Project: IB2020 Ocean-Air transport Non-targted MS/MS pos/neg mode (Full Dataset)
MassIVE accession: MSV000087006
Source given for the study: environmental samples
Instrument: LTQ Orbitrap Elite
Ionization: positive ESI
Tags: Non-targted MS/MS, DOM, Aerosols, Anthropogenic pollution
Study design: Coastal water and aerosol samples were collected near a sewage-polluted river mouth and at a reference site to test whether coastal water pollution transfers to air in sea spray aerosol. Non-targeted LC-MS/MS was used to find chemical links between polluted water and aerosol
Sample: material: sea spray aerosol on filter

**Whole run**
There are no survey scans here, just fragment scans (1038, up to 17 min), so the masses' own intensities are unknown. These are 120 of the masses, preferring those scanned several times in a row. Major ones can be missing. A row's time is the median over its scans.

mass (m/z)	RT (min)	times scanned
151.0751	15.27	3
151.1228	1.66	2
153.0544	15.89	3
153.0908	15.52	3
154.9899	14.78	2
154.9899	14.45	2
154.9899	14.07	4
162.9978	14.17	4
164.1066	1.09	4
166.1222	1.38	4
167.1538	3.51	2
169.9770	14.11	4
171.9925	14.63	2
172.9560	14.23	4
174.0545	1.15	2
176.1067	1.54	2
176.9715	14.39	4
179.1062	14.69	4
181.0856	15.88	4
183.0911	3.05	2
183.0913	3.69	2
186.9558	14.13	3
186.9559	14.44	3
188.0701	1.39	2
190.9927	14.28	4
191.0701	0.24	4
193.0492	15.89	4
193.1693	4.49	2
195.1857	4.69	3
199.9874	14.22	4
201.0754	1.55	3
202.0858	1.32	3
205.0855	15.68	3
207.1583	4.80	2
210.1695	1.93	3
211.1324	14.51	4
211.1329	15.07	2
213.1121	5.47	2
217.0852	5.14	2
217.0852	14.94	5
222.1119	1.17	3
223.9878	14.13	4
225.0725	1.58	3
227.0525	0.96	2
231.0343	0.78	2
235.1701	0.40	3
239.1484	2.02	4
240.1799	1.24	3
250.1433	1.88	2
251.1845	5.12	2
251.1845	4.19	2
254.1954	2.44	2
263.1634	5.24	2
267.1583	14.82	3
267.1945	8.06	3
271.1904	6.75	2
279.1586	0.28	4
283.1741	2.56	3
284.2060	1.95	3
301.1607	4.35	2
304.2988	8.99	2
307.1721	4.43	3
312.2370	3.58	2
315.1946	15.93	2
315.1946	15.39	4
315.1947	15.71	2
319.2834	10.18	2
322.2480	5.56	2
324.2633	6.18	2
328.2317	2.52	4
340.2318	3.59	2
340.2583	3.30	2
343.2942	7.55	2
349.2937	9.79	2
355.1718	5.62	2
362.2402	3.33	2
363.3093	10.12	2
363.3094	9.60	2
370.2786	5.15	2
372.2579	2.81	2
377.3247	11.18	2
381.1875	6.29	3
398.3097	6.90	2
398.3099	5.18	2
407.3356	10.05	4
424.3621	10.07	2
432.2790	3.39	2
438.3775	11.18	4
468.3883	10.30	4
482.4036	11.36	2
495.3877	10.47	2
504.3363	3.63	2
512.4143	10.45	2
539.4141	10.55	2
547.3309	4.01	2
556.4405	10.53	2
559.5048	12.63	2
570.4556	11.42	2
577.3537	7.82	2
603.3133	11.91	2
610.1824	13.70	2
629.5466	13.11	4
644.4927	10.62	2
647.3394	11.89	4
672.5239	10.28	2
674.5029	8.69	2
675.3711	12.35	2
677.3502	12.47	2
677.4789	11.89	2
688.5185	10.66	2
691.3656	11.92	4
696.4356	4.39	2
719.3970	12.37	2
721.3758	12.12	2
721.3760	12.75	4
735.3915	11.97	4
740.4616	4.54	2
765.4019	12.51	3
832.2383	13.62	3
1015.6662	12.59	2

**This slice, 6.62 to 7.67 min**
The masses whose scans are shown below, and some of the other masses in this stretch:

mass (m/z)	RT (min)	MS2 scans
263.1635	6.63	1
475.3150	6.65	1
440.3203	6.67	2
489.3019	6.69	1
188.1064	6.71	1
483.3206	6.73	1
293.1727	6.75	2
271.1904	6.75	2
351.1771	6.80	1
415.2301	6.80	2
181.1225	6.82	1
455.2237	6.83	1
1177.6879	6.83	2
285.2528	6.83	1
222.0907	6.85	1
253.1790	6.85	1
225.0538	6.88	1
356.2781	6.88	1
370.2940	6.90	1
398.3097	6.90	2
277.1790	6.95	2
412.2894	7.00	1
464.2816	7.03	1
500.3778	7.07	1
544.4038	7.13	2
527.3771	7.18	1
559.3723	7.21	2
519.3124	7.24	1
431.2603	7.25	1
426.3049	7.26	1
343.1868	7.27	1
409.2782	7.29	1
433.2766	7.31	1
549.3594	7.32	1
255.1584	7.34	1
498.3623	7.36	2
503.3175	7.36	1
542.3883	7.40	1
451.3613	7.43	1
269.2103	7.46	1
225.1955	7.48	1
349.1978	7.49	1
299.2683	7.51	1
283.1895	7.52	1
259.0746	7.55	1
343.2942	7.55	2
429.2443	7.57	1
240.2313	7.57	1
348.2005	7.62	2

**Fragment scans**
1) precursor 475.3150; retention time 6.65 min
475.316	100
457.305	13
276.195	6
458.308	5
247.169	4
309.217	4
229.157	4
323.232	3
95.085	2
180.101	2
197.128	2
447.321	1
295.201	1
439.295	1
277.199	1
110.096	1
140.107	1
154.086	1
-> Composition C27H43N2O5+; not identified further.
Fragment ions: m/z 95.085 C7H11+; m/z 110.096 C7H12N+; m/z 140.107 C8H14NO+; m/z 154.086 C8H12NO2+; m/z 180.101 C10H14NO2+; m/z 197.128 C10H17N2O2+; m/z 229.157 C16H21O+; m/z 247.169 C16H23O2+; m/z 276.195 C17H26NO2+ (C10H17NO3 lost); m/z 295.201 C16H27N2O3+ (C11H16O2 lost); m/z 309.217 C17H29N2O3+ (C10H14O2 lost); m/z 323.232 C18H31N2O3+ (C9H12O2 lost); m/z 439.295 C27H39N2O3+ (2 H2O lost); m/z 447.321 C26H43N2O4+ (CO lost); m/z 457.305 C27H41N2O4+ (H2O lost); m/z 475.316 precursor

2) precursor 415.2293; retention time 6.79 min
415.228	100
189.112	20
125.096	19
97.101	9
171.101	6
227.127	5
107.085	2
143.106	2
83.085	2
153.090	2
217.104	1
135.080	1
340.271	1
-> Tentative formulas, best first: C19H36NaO8+, score 0.61. The first would be C19H36O8 as [M+Na]+. Under C19H36NaO8+: peaks explained: 227.127 C12H19O4+, 217.104 C8H18NaO5+, 189.112 C9H17O4+, 171.101 C9H15O3+, 153.090 C9H13O2+, 143.106 C8H15O2+, 135.080 C9H11O+, 125.096 C8H13O+, 107.085 C8H11+, 97.101 C7H13+, 83.085 C6H11+.

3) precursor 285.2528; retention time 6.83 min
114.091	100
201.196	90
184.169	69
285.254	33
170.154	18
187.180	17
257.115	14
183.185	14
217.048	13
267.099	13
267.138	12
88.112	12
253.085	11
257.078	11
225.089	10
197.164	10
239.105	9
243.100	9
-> Tentative formulas, best first: C16H33N2O2+, score 0.90. The first would be C16H32N2O2 as [M+H]+. Under C16H33N2O2+: assigned product ions: 201.196 C11H25N2O+, 197.164 C11H21N2O+, 187.180 C10H23N2O+, 184.169 C11H22NO+, 183.185 C11H23N2+, 170.154 C10H20NO+, 114.091 C6H12NO+, 88.112 C5H14N+.

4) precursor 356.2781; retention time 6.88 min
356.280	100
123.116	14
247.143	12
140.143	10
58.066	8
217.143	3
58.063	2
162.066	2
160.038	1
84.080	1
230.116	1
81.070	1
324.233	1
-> C20H38NO4+; most likely C20H37NO4 as [M+H]+. No structure assigned. Likely class: Fatty Acyls. A better scan would help confirm this.
Chance of each structure for C20H37NO4 [M+H]+: COC(=O)CCCCCCCCC(=O)OC1CC(C)(C)NC(C)(C)C1 (in silico): 0.16; something else: 0.84
Fragment ions: m/z 58.066 C3H8N+; m/z 81.070 C6H9+; m/z 84.080 C5H10N+; m/z 123.116 C9H15+; m/z 140.143 C9H18N+; m/z 217.143 C11H21O4+ (C9H17N lost); m/z 356.280 precursor

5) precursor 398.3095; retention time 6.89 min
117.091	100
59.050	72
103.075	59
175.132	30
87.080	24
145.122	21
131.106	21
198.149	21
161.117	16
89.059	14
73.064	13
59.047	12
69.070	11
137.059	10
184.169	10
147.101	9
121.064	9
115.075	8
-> C19H44NO7+; most likely C19H40O7 as [M+NH4]+. No structure assigned. Likely class: Organooxygen compounds.
Fragment ions: m/z 59.050 C3H7O+; m/z 69.070 C5H9+; m/z 73.064 C4H9O+; m/z 87.080 C5H11O+; m/z 89.059 C4H9O2+; m/z 103.075 C5H11O2+; m/z 115.075 C6H11O2+; m/z 117.091 C6H13O2+; m/z 121.064 C8H9O+; m/z 131.106 C7H15O2+; m/z 137.059 C8H9O2+; m/z 145.122 C8H17O2+; m/z 147.101 C7H15O3+; m/z 161.117 C8H17O3+; m/z 175.132 C9H19O3+; m/z 184.169 C11H22NO+

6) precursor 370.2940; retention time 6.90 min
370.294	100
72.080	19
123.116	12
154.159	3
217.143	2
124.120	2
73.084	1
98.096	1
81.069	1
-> Composition C21H40NO4+; not identified further. Likely class: Fatty Acyls.
Fragment ions: m/z 72.080 C4H10N+; m/z 81.069 C6H9+; m/z 98.096 C6H12N+; m/z 123.116 C9H15+; m/z 154.159 C10H20N+; m/z 217.143 C11H21O4+ (C10H19N lost); m/z 370.294 precursor

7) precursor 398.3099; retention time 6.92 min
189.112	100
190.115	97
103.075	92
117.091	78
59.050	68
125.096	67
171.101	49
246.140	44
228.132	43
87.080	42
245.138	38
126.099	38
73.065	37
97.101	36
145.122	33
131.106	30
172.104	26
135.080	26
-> Composition C19H44NO7+; not identified further. Likely class: Organooxygen compounds. A better scan would help confirm this.
Fragment ions: m/z 59.050 C3H7O+; m/z 73.065 C4H9O+; m/z 87.080 C5H11O+; m/z 97.101 C7H13+; m/z 103.075 C5H11O2+; m/z 117.091 C6H13O2+; m/z 125.096 C8H13O+; m/z 131.106 C7H15O2+; m/z 135.080 C9H11O+; m/z 145.122 C8H17O2+; m/z 171.101 C9H15O3+; m/z 189.112 C9H17O4+

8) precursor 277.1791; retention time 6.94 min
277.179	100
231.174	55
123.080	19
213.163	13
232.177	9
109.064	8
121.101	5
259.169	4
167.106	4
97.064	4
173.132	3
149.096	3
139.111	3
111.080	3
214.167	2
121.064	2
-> Tentatively 13-Keto-8(14)-Podocarpen-18-oic acid, CC1(C(=O)O)CCCC2(C)C3CCC(=O)C=C3CCC12 (C17H24O3, [M+H]+).
Chance of each structure for C17H24O3 [M+H]+: 13-Keto-8(14)-Podocarpen-18-oic acid, CC1(C(=O)O)CCCC2(C)C3CCC(=O)C=C3CCC12: 0.60; CC1(C(=O)O)CCC2C(CCC3=CC(=O)CCC32C)C1: 0.04; CC(C)=C1CC(C)(C(=O)O)C23CCCC12CC(=O)CC3: 0.03; something else: 0.33
Fragment ions: m/z 97.064 C6H9O+ (C11H16O2 lost); m/z 109.064 C7H9O+ (C10H16O2 lost); m/z 111.080 C7H11O+ (C10H14O2 lost); m/z 121.064 C8H9O+ (C9H16O2 lost); m/z 121.101 C9H13+ (C8H12O3 lost); m/z 123.080 C8H11O+ (C9H14O2 lost); m/z 139.111 C9H15O+ (C8H10O2 lost); m/z 149.096 C10H13O+ (C7H12O2 lost); m/z 167.106 C10H15O2+ (C7H10O lost); m/z 173.132 C13H17+ (C4H8O3 lost); m/z 213.163 C16H21+ (CH2O2 + H2O lost); m/z 231.174 C16H23O+ (CH2O2 lost); m/z 259.169 C17H23O2+ (H2O lost); m/z 277.179 precursor

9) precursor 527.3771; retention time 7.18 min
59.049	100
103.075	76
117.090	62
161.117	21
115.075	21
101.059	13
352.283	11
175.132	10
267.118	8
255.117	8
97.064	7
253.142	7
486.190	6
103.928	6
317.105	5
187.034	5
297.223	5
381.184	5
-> C26H55O10+; most likely C26H54O10 as [M+H]+. No structure assigned. Likely class: Organooxygen compounds.
Fragment ions: m/z 59.049 C3H7O+; m/z 97.064 C6H9O+; m/z 101.059 C5H9O2+; m/z 103.075 C5H11O2+; m/z 115.075 C6H11O2+; m/z 117.090 C6H13O2+; m/z 161.117 C8H17O3+; m/z 175.132 C9H19O3+; m/z 253.142 C14H21O4+

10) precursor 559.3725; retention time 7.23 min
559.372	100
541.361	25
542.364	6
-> Best ion formula, uncertain: C32H51N2O6+.
Chance of each structure for C32H50N2O6 [M+H]+: CC1CC(C)CC(C)C(O)C(C#N)=CC=CCC(C2CCCC2C(=O)N2CCOCC2)OC(=O)CC(O)C(C)C1: 0.12; CC1(C)CC(C(CC(=O)O)NC(=O)CON=C2C=C3CCC4C(CCC5(C)C4CCC5(C)O)C3(C)CC2)CCO1: 0.04; something else: 0.84
Fragment ions: m/z 541.361 C32H49N2O5+ (H2O lost); m/z 559.372 precursor

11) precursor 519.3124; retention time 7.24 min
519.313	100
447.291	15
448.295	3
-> C24H48NaO10+; most likely C24H48O10 as [M+Na]+. No structure assigned. Likely class: Carboxylic acids and derivatives.
Chance of each structure for C24H48O10 [M+Na]+: CC(O)COC(C)COC(C)COC(C)COC(C)COC(C)COC(C)COCCC(=O)O: 0.22; CC(O)COC(C)COC(C)COC(C)COC(C)COC(C)COC(C)COC(C)C(=O)O (in silico): 0.04; CCCCCCCOCCOCCOCCOCCOCCOCCOCCOCCC(=O)O: 0.03; CC(CO)OCC(C)OCC(C)OCC(C)OCC(C)OCC(C)OCC(C)OCCC(=O)O (in silico): 0.03; something else: 0.68
Fragment ions: m/z 447.291 C21H44NaO8+ (C3H4O2 lost); m/z 519.313 precursor

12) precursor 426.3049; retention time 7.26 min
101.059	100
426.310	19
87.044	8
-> C20H44NO8+; most likely C20H40O8 as [M+NH4]+. No structure assigned. A better scan would help confirm this.
Chance of each structure for C20H40O8 [M+NH4]+: CC(=O)OCC(C)OCC(C)OCC(C)OCC(C)OCC(C)OCC(C)O (in silico): 0.10; CC(=O)OC(C)COC(C)COC(C)COC(C)COC(C)COC(C)CO (in silico): 0.03; something else: 0.87
Fragment ions: m/z 87.044 C4H7O2+; m/z 101.059 C5H9O2+

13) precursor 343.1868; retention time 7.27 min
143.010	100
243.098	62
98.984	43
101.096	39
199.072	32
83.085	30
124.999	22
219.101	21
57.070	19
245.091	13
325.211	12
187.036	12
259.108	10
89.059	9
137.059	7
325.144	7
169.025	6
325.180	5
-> Tentatively bis(2-butoxyethyl) 2-hydroxyethyl phosphate, CCCCOCCOP(=O)(OCCO)OCCOCCCC (C14H31O7P, [M+H]+). Likely class: Organic phosphoric acids and derivatives.
Chance of each structure for C14H31O7P [M+H]+: bis(2-butoxyethyl) 2-hydroxyethyl phosphate, CCCCOCCOP(=O)(OCCO)OCCOCCCC: 0.60; CCCCOCCOCCOP(=O)(O)OCCOCCCC (in silico): 0.05; something else: 0.35
Fragment ions: m/z 57.070 C4H9+; m/z 83.085 C6H11+; m/z 89.059 C4H9O2+; m/z 98.984 H4O4P+; m/z 101.096 C6H13O+; m/z 124.999 C2H6O4P+; m/z 137.059 C8H9O2+; m/z 143.010 C2H8O5P+; m/z 169.025 C4H10O5P+ (C10H22O2 lost); m/z 187.036 C4H12O6P+ (C10H20O lost); m/z 199.072 C6H16O5P+ (C8H16O2 lost); m/z 243.098 C8H20O6P+ (C6H12O lost); m/z 259.108 C12H20O4P+

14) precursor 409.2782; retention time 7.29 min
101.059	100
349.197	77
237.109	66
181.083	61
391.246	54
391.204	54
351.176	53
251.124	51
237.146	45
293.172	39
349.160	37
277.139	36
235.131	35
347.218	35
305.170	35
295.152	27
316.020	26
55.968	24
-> Composition C20H41O8+; not identified further. A better scan would help confirm this.

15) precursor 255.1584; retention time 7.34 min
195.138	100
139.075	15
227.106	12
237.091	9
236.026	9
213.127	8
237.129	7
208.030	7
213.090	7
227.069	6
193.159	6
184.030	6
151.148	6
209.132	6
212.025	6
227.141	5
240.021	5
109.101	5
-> C14H23O4+; most likely C14H22O4 as [M+H]+. No structure assigned.
Fragment ions: m/z 109.101 C8H13+ (C6H10O4 lost); m/z 139.075 C8H11O2+ (C6H12O2 lost); m/z 151.148 C11H19+ (C3H4O4 lost); m/z 193.159 C13H21O+ (CH2O3 lost); m/z 195.138 C12H19O2+ (C2H4O2 lost)

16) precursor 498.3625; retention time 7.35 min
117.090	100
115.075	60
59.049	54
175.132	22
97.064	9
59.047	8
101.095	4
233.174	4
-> C24H52NO9+; most likely C24H48O9 as [M+NH4]+. No structure assigned. Likely class: Organooxygen compounds.
Fragment ions: m/z 59.049 C3H7O+; m/z 97.064 C6H9O+; m/z 101.095 C6H13O+; m/z 115.075 C6H11O2+; m/z 117.090 C6H13O2+; m/z 175.132 C9H19O3+; m/z 233.174 C12H25O4+

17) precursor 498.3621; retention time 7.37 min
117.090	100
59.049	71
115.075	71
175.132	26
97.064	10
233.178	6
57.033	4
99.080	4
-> C24H52NO9+; most likely C24H48O9 as [M+NH4]+. No structure assigned. Likely class: Organooxygen compounds.
Fragment ions: m/z 57.033 C3H5O+; m/z 59.049 C3H7O+; m/z 97.064 C6H9O+; m/z 99.080 C6H11O+; m/z 115.075 C6H11O2+; m/z 117.090 C6H13O2+; m/z 175.132 C9H19O3+

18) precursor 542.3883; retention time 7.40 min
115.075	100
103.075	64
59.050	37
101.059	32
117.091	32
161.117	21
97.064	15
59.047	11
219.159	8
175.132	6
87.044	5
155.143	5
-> Best ion formula, uncertain: C26H56NO10+.
Fragment ions: m/z 59.050 C3H7O+; m/z 87.044 C4H7O2+; m/z 97.064 C6H9O+; m/z 101.059 C5H9O2+; m/z 103.075 C5H11O2+; m/z 115.075 C6H11O2+; m/z 117.091 C6H13O2+; m/z 155.143 C10H19O+; m/z 161.117 C8H17O3+; m/z 175.132 C9H19O3+; m/z 219.159 C11H23O4+

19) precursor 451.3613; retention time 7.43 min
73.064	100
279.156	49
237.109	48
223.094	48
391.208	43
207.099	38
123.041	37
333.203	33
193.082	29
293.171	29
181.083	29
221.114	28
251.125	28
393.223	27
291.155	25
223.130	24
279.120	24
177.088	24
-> Composition C24H51O7+; not identified further. A better scan would help confirm this.

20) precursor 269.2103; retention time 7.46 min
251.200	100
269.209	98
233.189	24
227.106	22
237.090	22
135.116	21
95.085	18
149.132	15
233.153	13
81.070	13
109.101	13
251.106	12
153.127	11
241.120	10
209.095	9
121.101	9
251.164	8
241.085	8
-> Composition C16H29O3+; not identified further.
Fragment ions: m/z 81.070 C6H9+ (C10H20O3 lost); m/z 95.085 C7H11+ (C9H18O3 lost); m/z 109.101 C8H13+ (C8H16O3 lost); m/z 121.101 C9H13+ (C7H16O3 lost); m/z 135.116 C10H15+ (C6H14O3 lost); m/z 149.132 C11H17+ (C5H12O3 lost); m/z 153.127 C10H17O+ (C6H12O2 lost); m/z 233.189 C16H25O+ (2 H2O lost); m/z 251.200 C16H27O2+ (H2O lost); m/z 269.209 precursor

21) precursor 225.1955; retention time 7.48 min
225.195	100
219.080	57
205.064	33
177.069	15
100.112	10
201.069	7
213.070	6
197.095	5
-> Composition C13H25N2O+; not identified further. A better scan would help confirm this.

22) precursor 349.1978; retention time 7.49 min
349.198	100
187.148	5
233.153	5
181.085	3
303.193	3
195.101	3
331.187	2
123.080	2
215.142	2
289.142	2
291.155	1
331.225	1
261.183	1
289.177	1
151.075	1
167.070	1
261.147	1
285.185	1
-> Best ion formula, uncertain: C20H29O5+.
Fragment ions: m/z 123.080 C8H11O+; m/z 151.075 C9H11O2+ (C11H18O3 lost); m/z 167.070 C9H11O3+ (C11H18O2 lost); m/z 181.085 C10H13O3+ (C10H16O2 lost); m/z 187.148 C14H19+ (C6H10O5 lost); m/z 195.101 C11H15O3+ (C9H14O2 lost); m/z 215.142 C15H19O+ (C5H10O4 lost); m/z 233.153 C15H21O2+ (C5H8O3 lost); m/z 261.147 C16H21O3+ (C4H8O2 lost); m/z 289.142 C17H21O4+ (C3H8O lost); m/z 349.198 precursor

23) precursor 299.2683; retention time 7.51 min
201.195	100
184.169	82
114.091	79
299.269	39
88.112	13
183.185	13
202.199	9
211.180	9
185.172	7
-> C17H35N2O2+; most likely C17H34N2O2 as [M+H]+. No structure assigned. Likely class: Fatty Acyls.
Fragment ions: m/z 88.112 C5H14N+; m/z 114.091 C6H12NO+ (C11H23NO lost); m/z 183.185 C11H23N2+ (C6H12O2 lost); m/z 184.169 C11H22NO+ (C6H13NO lost); m/z 201.195 C11H25N2O+ (C6H10O lost); m/z 211.180 C12H23N2O+ (C5H12O lost); m/z 299.269 precursor

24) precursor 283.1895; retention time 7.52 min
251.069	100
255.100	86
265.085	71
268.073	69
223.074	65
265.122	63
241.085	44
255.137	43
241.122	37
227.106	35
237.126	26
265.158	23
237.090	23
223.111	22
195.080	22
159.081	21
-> Composition C16H27O4+; not identified further. A better scan would help confirm this.

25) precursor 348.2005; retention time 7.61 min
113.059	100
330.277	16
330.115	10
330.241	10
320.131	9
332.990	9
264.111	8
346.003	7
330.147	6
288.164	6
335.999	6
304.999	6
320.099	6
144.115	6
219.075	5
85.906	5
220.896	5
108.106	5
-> Best ion formula, uncertain: C16H30NO7+.
Fragment ions: m/z 113.059 C6H9O2+

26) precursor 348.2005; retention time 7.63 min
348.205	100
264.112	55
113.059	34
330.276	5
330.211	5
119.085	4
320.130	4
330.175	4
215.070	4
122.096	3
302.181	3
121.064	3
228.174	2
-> Low-mass fragments fit 122.096 C8H12N+, 121.064 C8H9O+, 119.085 C9H11+, 113.059 C6H9O2+.

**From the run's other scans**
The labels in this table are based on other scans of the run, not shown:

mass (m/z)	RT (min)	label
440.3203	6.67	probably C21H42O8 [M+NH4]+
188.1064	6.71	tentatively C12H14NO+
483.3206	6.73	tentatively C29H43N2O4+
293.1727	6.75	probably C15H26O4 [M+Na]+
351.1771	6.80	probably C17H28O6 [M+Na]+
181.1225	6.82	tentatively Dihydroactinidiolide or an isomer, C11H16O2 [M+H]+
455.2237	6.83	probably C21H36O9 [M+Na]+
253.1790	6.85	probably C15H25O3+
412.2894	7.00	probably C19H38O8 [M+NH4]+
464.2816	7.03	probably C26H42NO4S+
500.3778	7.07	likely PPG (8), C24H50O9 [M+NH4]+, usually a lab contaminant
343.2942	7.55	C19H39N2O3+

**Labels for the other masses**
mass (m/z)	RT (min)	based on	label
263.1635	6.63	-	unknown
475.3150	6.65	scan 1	C27H43N2O5+
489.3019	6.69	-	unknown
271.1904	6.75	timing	probably [M+H]+ of the molecule that gives 293.1727 (C15H26O4)
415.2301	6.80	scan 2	unknown
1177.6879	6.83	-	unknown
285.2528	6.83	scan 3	unknown
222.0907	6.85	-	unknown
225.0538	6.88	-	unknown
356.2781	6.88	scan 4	probably C20H37NO4 [M+H]+
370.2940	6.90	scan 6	C21H40NO4+
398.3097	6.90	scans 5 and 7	probably C19H40O7 [M+NH4]+
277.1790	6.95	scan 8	tentatively 13-Keto-8(14)-Podocarpen-18-oic acid, C17H24O3 [M+H]+
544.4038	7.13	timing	probably [M+NH4]+ of the molecule that gives 527.3771 (C26H54O10)
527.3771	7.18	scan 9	probably C26H54O10 [M+H]+
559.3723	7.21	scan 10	tentatively C32H51N2O6+
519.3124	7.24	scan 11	probably C24H48O10 [M+Na]+
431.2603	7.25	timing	probably [M+Na]+ of the molecule that gives 426.3049 (C20H40O8)
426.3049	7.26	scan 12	probably C20H40O8 [M+NH4]+
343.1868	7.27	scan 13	tentatively bis(2-butoxyethyl) 2-hydroxyethyl phosphate, C14H31O7P [M+H]+, usually a lab contaminant
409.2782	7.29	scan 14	probably C20H41O8+
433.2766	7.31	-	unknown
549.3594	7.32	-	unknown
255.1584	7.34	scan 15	probably C14H22O4 [M+H]+
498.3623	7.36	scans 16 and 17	probably C24H48O9 [M+NH4]+
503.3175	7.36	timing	probably [M+Na]+ of the molecule that gives 498.3623 (C24H48O9)
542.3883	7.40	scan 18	tentatively C26H56NO10+
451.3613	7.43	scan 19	probably C24H51O7+
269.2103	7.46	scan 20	C16H29O3+
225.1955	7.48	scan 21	probably C13H25N2O+
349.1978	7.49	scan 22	tentatively C20H29O5+
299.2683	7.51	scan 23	probably C17H34N2O2 [M+H]+
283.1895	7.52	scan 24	probably C16H27O4+
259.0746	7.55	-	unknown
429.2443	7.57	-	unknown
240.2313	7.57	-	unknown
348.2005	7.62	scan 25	tentatively C16H30NO7+

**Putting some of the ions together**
- At 6.75 min, 2 masses probably come from one molecule, C15H26O4: 293.1727 [M+Na]+ and 271.1904 [M+H]+.
- At 7.18 min, 2 masses probably come from one molecule, C26H54O10: 527.3771 [M+H]+ and 544.4038 [M+NH4]+.
- At 7.26 min, 2 masses probably come from one molecule, C20H40O8: 426.3049 [M+NH4]+ and 431.2603 [M+Na]+.
- At 7.36 min, 2 masses probably come from one molecule, C24H48O9: 498.3623 [M+NH4]+ and 503.3175 [M+Na]+.